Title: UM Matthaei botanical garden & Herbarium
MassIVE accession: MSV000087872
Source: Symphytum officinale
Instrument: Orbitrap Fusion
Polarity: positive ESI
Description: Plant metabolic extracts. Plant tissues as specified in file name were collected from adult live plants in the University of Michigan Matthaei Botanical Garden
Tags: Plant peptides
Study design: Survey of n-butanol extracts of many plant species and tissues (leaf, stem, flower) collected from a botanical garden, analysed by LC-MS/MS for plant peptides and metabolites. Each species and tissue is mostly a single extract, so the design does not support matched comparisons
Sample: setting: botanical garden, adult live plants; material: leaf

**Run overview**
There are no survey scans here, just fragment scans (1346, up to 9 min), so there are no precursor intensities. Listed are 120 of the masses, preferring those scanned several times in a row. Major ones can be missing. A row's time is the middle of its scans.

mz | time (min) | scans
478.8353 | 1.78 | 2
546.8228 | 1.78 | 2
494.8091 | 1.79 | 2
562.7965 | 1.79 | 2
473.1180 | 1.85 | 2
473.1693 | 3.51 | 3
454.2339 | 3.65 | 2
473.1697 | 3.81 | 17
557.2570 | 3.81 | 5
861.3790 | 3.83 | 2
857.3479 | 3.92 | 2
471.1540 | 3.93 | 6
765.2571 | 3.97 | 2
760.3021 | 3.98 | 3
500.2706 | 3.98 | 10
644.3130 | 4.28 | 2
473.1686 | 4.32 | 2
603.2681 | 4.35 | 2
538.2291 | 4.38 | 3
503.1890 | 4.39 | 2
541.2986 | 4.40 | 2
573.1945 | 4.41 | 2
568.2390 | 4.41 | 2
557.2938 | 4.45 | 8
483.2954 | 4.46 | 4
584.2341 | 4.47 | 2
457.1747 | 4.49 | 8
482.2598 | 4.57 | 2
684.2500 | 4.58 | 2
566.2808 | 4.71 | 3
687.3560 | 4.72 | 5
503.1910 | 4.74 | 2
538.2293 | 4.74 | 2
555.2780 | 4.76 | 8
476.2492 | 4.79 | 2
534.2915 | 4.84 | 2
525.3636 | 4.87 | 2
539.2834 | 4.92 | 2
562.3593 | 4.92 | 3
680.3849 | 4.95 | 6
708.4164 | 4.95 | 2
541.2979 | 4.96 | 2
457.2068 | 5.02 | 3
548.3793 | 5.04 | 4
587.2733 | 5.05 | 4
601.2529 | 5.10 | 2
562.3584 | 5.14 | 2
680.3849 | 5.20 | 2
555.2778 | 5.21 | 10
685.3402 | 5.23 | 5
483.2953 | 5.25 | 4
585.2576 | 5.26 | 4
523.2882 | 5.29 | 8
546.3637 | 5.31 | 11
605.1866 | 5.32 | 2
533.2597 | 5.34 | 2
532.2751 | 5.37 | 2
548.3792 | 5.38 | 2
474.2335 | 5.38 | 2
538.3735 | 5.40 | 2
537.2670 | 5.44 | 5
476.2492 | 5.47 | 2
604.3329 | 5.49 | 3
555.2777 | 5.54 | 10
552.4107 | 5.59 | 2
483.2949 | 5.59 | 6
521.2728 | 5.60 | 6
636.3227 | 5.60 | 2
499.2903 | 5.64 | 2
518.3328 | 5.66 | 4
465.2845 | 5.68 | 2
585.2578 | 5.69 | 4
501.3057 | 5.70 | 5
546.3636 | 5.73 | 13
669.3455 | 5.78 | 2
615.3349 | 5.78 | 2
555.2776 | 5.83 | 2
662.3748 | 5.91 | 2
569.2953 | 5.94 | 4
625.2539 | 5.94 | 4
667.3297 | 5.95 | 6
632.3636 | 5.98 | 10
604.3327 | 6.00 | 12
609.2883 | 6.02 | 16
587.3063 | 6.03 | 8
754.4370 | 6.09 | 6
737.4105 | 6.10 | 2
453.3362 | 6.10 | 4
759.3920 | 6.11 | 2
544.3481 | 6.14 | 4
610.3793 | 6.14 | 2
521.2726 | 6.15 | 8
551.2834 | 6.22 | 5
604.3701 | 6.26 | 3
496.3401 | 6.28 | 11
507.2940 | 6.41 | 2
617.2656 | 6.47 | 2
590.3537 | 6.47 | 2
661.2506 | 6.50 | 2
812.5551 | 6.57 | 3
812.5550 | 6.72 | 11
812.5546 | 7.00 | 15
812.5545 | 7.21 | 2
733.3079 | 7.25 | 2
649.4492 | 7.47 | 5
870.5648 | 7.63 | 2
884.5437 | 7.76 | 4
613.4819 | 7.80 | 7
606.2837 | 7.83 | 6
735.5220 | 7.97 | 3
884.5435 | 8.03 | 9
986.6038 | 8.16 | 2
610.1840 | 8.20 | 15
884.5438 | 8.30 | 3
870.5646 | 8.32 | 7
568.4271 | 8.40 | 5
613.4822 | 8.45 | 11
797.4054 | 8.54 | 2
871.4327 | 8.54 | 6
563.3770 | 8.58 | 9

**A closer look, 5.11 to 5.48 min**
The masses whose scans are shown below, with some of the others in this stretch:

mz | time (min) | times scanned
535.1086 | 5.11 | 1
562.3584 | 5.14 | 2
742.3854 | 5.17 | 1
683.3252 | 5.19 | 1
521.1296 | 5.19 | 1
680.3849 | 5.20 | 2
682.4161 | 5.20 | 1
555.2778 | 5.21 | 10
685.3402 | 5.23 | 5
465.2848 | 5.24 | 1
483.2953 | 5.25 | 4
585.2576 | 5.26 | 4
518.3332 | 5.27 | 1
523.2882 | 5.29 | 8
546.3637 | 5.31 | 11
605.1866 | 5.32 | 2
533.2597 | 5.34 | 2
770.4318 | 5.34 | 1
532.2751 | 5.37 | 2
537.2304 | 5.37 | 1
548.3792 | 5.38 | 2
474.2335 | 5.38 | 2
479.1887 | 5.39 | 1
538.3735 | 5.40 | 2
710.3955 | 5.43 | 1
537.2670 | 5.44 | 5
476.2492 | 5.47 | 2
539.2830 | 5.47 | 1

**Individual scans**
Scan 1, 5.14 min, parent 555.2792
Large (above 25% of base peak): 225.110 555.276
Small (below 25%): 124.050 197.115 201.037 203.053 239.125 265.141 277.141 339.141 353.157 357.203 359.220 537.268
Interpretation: Ion C26H44NaO11+, likely [M+Na]+ of C26H44O11; structure open.
Peaks: 201.037: C6H10NaO6+; 225.110: C10H18NaO4+; 239.125: C11H20NaO4+; 277.141: C14H22NaO4+; 339.141: C15H24NaO7+; 353.157: C16H26NaO7+; 555.276: precursor

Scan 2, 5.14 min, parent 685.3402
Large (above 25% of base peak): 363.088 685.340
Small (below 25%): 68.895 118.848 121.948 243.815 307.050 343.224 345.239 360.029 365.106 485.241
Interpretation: Ion C32H54NaO14+, likely [M+Na]+ of C32H54O14; structure open. This ion alone may not settle the call.
Peaks: 343.224: C20H32NaO3+; 345.239: C20H34NaO3+; 485.241: C24H37O10+; 685.340: precursor

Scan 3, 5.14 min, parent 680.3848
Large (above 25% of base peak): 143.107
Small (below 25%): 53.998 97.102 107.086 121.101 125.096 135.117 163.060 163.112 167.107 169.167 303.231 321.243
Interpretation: Elutes with scan 2, and the two masses fit one molecule, C32H54O14, as [M+Na]+ there and [M+NH4]+ here. So this ion is probably C32H58NO14+.
Peaks: 107.086: C8H11+; 121.101: C9H13+; 125.096: C8H13O+; 135.117: C10H15+; 143.107: C8H15O2+; 163.112: C11H15O+; 167.107: C10H15O2+; 303.231: C20H31O2+

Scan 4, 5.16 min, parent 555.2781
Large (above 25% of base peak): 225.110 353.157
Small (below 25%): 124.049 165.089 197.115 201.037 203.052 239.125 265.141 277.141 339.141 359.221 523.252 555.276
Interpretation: Ion C26H44NaO11+, likely [M+Na]+ of C26H44O11; structure open.
Peaks: 201.037: C6H10NaO6+; 225.110: C10H18NaO4+; 239.125: C11H20NaO4+; 277.141: C14H22NaO4+; 339.141: C15H24NaO7+; 353.157: C16H26NaO7+; 555.276: precursor

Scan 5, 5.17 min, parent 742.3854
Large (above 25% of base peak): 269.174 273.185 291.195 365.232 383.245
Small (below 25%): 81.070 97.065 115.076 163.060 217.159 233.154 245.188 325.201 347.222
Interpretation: Ion C33H60NO17+, likely [M+NH4]+ of C33H56O17; structure open. This scan alone may not settle the call.
Peaks: 81.070: C6H9+; 97.065: C6H9O+; 115.076: C6H11O2+; 163.060: C6H11O5+; 217.159: C15H21O+; 233.154: C15H21O2+; 269.174: C15H25O4+; 273.185: C18H25O2+; 291.195: C18H27O3+; 325.201: C18H29O5+; 347.222: C21H31O4+; 365.232: C21H33O5+; 383.245: C21H35O6+

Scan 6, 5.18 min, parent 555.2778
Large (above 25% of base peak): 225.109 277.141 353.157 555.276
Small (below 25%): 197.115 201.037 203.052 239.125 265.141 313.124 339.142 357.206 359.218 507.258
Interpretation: Ion C26H44NaO11+, likely [M+Na]+ of C26H44O11; structure open.
Peaks: 201.037: C6H10NaO6+; 225.109: C10H18NaO4+; 277.141: C14H22NaO4+; 339.142: C15H24NaO7+; 353.157: C16H26NaO7+; 555.276: precursor

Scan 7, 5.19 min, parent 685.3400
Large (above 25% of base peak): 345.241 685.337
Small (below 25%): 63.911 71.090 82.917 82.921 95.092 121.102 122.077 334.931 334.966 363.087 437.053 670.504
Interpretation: Tentative composition C32H54NaO14+. This ion alone may not settle the call.

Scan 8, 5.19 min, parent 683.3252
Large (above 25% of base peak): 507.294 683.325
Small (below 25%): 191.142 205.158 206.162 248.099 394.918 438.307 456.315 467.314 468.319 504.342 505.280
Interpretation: Tentative composition C32H52NaO14+.
Peaks: 191.142: C13H19O+; 205.158: C14H21O+; 504.342: C28H49NaO6+•; 507.294: C26H44NaO8+; 683.325: precursor

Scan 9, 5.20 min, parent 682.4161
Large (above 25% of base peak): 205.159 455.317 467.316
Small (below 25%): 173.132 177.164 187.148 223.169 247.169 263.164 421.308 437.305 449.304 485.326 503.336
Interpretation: Ion C36H60NO11+, likely [M+NH4]+ of C36H56O11; structure open.
Peaks: 173.132: C13H17+; 177.164: C13H21+; 187.148: C14H19+; 205.159: C14H21O+; 223.169: C14H23O2+; 247.169: C16H23O2+; 263.164: C16H23O3+; 455.317: C29H43O4+; 485.326: C30H45O5+; 503.336: C30H47O6+

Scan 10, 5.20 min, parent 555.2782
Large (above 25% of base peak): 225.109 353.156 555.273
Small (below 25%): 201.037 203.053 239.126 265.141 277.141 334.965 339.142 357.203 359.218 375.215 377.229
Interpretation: Formula candidates: C26H44NaO11+ 0.17. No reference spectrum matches.

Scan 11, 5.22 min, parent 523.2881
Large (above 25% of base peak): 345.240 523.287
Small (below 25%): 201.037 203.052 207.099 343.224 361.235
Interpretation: Ion C26H44NaO9+, likely [M+Na]+ of C26H44O9; structure open.
Peaks: 201.037: C6H10NaO6+; 203.052: C6H12NaO6+; 207.099: C10H16NaO3+; 343.224: C20H32NaO3+; 345.240: C20H34NaO3+; 523.287: precursor

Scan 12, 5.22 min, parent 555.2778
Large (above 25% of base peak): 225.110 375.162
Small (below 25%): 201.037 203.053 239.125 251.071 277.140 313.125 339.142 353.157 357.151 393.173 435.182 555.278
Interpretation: Ion C26H44NaO11+, likely [M+Na]+ of C26H44O11; structure open.
Peaks: 201.037: C6H10NaO6+; 225.110: C10H18NaO4+; 277.140: C14H22NaO4+; 339.142: C15H24NaO7+; 353.157: C16H26NaO7+; 375.162: C15H28NaO9+; 393.173: C15H30NaO10+; 555.278: precursor

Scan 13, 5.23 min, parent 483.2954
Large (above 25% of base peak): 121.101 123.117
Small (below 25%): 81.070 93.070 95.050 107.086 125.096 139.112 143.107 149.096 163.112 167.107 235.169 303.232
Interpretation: Tentative composition C26H43O8+.
Peaks: 81.070: C6H9+; 93.070: C7H9+; 95.050: C6H7O+; 107.086: C8H11+; 121.101: C9H13+; 123.117: C9H15+; 125.096: C8H13O+; 139.112: C9H15O+; 143.107: C8H15O2+; 149.096: C10H13O+; 163.112: C11H15O+; 167.107: C10H15O2+; 235.169: C15H23O2+; 303.232: C20H31O2+

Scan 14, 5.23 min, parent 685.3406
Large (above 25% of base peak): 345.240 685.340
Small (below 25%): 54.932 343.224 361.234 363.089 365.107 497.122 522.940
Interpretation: Ion C32H54NaO14+, likely [M+Na]+ of C32H54O14; structure open. This ion alone may not settle the call.
Peaks: 343.224: C20H32NaO3+; 345.240: C20H34NaO3+; 361.234: C20H34NaO4+; 363.089: C12H20NaO11+; 685.340: precursor

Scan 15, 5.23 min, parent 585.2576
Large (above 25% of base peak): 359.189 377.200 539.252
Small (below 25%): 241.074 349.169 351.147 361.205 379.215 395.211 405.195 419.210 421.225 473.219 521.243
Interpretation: Mass differences fit CH2O2 to 539.252. Formula candidates: C34H37N2O7+ 0.13; C25H45O13S+ 0.10. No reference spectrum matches.

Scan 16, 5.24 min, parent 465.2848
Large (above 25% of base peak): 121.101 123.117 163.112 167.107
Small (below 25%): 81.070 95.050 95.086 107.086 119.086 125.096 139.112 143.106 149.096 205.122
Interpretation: Composition C26H41O7+; not identified further.
Peaks: 81.070: C6H9+; 95.050: C6H7O+; 95.086: C7H11+; 107.086: C8H11+; 119.086: C9H11+; 121.101: C9H13+; 123.117: C9H15+; 125.096: C8H13O+; 139.112: C9H15O+; 143.106: C8H15O2+; 149.096: C10H13O+; 163.112: C11H15O+; 167.107: C10H15O2+; 205.122: C13H17O2+

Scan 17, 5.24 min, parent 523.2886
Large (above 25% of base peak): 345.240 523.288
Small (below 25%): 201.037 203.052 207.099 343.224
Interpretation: Ion C26H44NaO9+, likely [M+Na]+ of C26H44O9; structure open.
Peaks: 201.037: C6H10NaO6+; 203.052: C6H12NaO6+; 343.224: C20H32NaO3+; 345.240: C20H34NaO3+; 523.288: precursor

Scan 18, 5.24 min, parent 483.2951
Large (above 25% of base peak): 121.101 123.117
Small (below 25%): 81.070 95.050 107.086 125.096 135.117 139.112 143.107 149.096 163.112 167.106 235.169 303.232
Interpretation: Tentative composition C26H43O8+.
Peaks: 81.070: C6H9+; 95.050: C6H7O+; 107.086: C8H11+; 121.101: C9H13+; 123.117: C9H15+; 125.096: C8H13O+; 135.117: C10H15+; 139.112: C9H15O+; 143.107: C8H15O2+; 149.096: C10H13O+; 163.112: C11H15O+; 167.106: C10H15O2+; 235.169: C15H23O2+; 303.232: C20H31O2+

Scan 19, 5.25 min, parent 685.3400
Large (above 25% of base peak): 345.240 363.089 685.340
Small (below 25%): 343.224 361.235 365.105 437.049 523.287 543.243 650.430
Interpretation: Ion C32H54NaO14+, likely [M+Na]+ of C32H54O14; structure open. This ion alone may not settle the call.
Peaks: 343.224: C20H32NaO3+; 345.240: C20H34NaO3+; 363.089: C12H20NaO11+; 365.105: C12H22NaO11+; 685.340: precursor

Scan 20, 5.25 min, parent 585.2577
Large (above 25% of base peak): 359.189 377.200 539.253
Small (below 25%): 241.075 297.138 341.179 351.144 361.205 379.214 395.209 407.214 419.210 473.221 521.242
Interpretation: Mass differences fit CH2O2 to 539.253. Formula candidates: C34H37N2O7+ 0.16. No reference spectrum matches.

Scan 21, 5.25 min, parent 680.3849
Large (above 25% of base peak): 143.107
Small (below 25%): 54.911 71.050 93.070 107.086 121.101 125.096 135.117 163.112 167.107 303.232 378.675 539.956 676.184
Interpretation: Appears at about the same time as scan 2, and together they fit one molecule, C32H54O14, as [M+Na]+ there and [M+NH4]+ here. That would make the ion C32H58NO14+.
Peaks: 107.086: C8H11+; 121.101: C9H13+; 125.096: C8H13O+; 135.117: C10H15+; 143.107: C8H15O2+; 163.112: C11H15O+; 167.107: C10H15O2+; 303.232: C20H31O2+

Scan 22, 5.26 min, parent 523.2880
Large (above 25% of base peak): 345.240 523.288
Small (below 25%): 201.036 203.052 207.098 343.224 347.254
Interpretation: Ion C26H44NaO9+, likely [M+Na]+ of C26H44O9; structure open.
Peaks: 343.224: C20H32NaO3+; 345.240: C20H34NaO3+; 523.288: precursor

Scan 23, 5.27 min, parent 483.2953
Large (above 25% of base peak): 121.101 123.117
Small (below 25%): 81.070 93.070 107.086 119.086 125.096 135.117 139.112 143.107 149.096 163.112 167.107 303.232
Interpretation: Tentative composition C26H43O8+.
Peaks: 81.070: C6H9+; 93.070: C7H9+; 107.086: C8H11+; 119.086: C9H11+; 121.101: C9H13+; 123.117: C9H15+; 125.096: C8H13O+; 135.117: C10H15+; 139.112: C9H15O+; 143.107: C8H15O2+; 149.096: C10H13O+; 163.112: C11H15O+; 167.107: C10H15O2+; 303.232: C20H31O2+

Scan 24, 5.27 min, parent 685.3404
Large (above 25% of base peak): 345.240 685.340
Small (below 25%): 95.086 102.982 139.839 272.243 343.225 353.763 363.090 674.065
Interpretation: Ion C32H54NaO14+, likely [M+Na]+ of C32H54O14; structure open. This ion alone may not settle the call.
Peaks: 95.086: C7H11+; 345.240: C20H34NaO3+; 363.090: C12H20NaO11+; 685.340: precursor

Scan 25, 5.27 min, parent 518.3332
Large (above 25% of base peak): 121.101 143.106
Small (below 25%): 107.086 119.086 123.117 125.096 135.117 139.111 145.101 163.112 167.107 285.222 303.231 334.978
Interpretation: Elutes with scan 11, and together they fit one molecule, C26H44O9, as [M+Na]+ there and [M+NH4]+ here. That would make the ion C26H48NO9+.
Peaks: 107.086: C8H11+; 119.086: C9H11+; 121.101: C9H13+; 123.117: C9H15+; 125.096: C8H13O+; 135.117: C10H15+; 139.111: C9H15O+; 143.106: C8H15O2+; 145.101: C11H13+; 163.112: C11H15O+; 167.107: C10H15O2+

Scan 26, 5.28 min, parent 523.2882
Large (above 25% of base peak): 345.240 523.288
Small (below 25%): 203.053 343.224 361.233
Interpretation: Ion C26H44NaO9+, likely [M+Na]+ of C26H44O9; structure open.
Peaks: 343.224: C20H32NaO3+; 345.240: C20H34NaO3+; 523.288: precursor

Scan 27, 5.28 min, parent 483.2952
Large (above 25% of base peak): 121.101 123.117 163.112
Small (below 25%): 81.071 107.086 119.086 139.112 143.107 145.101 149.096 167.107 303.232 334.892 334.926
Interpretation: Tentative composition C26H43O8+.
Peaks: 81.071: C6H9+; 107.086: C8H11+; 119.086: C9H11+; 121.101: C9H13+; 123.117: C9H15+; 139.112: C9H15O+; 143.107: C8H15O2+; 145.101: C11H13+; 149.096: C10H13O+; 163.112: C11H15O+; 167.107: C10H15O2+; 303.232: C20H31O2+

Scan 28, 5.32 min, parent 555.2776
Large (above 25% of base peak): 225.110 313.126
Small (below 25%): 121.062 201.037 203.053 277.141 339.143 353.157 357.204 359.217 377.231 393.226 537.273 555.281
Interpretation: Ion C26H44NaO11+, likely [M+Na]+ of C26H44O11; structure open.
Peaks: 201.037: C6H10NaO6+; 225.110: C10H18NaO4+; 277.141: C14H22NaO4+; 313.126: C13H22NaO7+; 353.157: C16H26NaO7+; 555.281: precursor

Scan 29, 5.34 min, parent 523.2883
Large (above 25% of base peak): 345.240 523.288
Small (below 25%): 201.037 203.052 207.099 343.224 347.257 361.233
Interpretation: Ion C26H44NaO9+, likely [M+Na]+ of C26H44O9; structure open.
Peaks: 343.224: C20H32NaO3+; 345.240: C20H34NaO3+; 347.257: C20H36NaO3+; 523.288: precursor

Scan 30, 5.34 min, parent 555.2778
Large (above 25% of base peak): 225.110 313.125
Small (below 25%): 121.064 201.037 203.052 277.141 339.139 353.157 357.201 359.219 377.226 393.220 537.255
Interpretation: Ion C26H44NaO11+, likely [M+Na]+ of C26H44O11; structure open.
Peaks: 201.037: C6H10NaO6+; 225.110: C10H18NaO4+; 277.141: C14H22NaO4+; 313.125: C13H22NaO7+; 353.157: C16H26NaO7+

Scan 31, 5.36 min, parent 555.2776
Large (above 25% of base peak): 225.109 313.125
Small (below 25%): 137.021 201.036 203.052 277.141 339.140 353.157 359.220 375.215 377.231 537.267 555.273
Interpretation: Ion C26H44NaO11+, likely [M+Na]+ of C26H44O11; structure open.
Peaks: 201.036: C6H10NaO6+; 225.109: C10H18NaO4+; 277.141: C14H22NaO4+; 313.125: C13H22NaO7+; 353.157: C16H26NaO7+; 555.273: precursor

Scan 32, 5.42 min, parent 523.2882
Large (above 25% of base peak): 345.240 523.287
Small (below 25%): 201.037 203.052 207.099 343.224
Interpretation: Ion C26H44NaO9+, likely [M+Na]+ of C26H44O9; structure open.
Peaks: 343.224: C20H32NaO3+; 345.240: C20H34NaO3+; 523.287: precursor

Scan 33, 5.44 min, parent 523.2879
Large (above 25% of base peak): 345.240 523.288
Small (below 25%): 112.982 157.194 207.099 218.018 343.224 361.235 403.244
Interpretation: Ion C26H44NaO9+, likely [M+Na]+ of C26H44O9; structure open.
Peaks: 343.224: C20H32NaO3+; 345.240: C20H34NaO3+; 523.288: precursor

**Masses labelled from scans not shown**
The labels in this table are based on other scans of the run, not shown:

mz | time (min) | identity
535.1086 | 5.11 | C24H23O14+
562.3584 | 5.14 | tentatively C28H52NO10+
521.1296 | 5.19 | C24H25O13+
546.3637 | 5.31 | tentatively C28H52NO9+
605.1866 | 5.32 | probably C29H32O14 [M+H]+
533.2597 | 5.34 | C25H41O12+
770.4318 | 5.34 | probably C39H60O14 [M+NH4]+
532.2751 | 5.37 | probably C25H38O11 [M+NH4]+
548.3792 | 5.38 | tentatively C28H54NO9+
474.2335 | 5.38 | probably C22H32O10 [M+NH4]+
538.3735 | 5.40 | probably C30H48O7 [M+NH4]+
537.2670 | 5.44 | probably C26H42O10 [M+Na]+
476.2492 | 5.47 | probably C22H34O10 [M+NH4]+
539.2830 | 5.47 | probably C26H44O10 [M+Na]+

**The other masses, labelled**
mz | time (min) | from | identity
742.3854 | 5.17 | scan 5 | probably C33H56O17 [M+NH4]+
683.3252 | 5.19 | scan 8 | tentatively C32H52NaO14+
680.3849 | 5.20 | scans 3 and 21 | probably C32H54O14 [M+NH4]+
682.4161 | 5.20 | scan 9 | probably C36H56O11 [M+NH4]+
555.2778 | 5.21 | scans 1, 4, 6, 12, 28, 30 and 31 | probably C26H44O11 [M+Na]+
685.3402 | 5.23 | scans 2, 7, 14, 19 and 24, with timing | probably [M+Na]+ of the molecule that gives 680.3849 (C32H54O14)
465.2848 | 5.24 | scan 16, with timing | probably [M+H-2H2O]+ of the molecule that gives 518.3332 (C26H44O9)
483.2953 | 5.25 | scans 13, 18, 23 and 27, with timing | probably [M+H-H2O]+ of the molecule that gives 518.3332 (C26H44O9)
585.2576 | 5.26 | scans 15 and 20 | unknown
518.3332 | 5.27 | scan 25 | probably C26H44O9 [M+NH4]+
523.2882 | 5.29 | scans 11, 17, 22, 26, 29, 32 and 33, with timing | probably [M+Na]+ of the molecule that gives 518.3332 (C26H44O9)
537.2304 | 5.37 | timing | probably [M+Na]+ of the molecule that gives 532.2751 (C25H38O11)
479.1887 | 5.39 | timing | probably [M+Na]+ of the molecule that gives 474.2335 (C22H32O10)
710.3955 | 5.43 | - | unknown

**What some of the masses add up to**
- At 5.20 min, 2 masses probably come from one molecule, C32H54O14: 680.3849 [M+NH4]+ and 685.3402 [M+Na]+.
- At 5.27 min, 4 masses probably come from one molecule, C26H44O9: 518.3332 [M+NH4]+, 523.2882 [M+Na]+, 483.2953 [M+H-H2O]+ and 465.2848 [M+H-2H2O]+.
- At 5.37 min, 2 masses probably come from one molecule, C25H38O11: 532.2751 [M+NH4]+ and 537.2304 [M+Na]+.
- At 5.38 min, 2 masses probably come from one molecule, C22H32O10: 474.2335 [M+NH4]+ and 479.1887 [M+Na]+.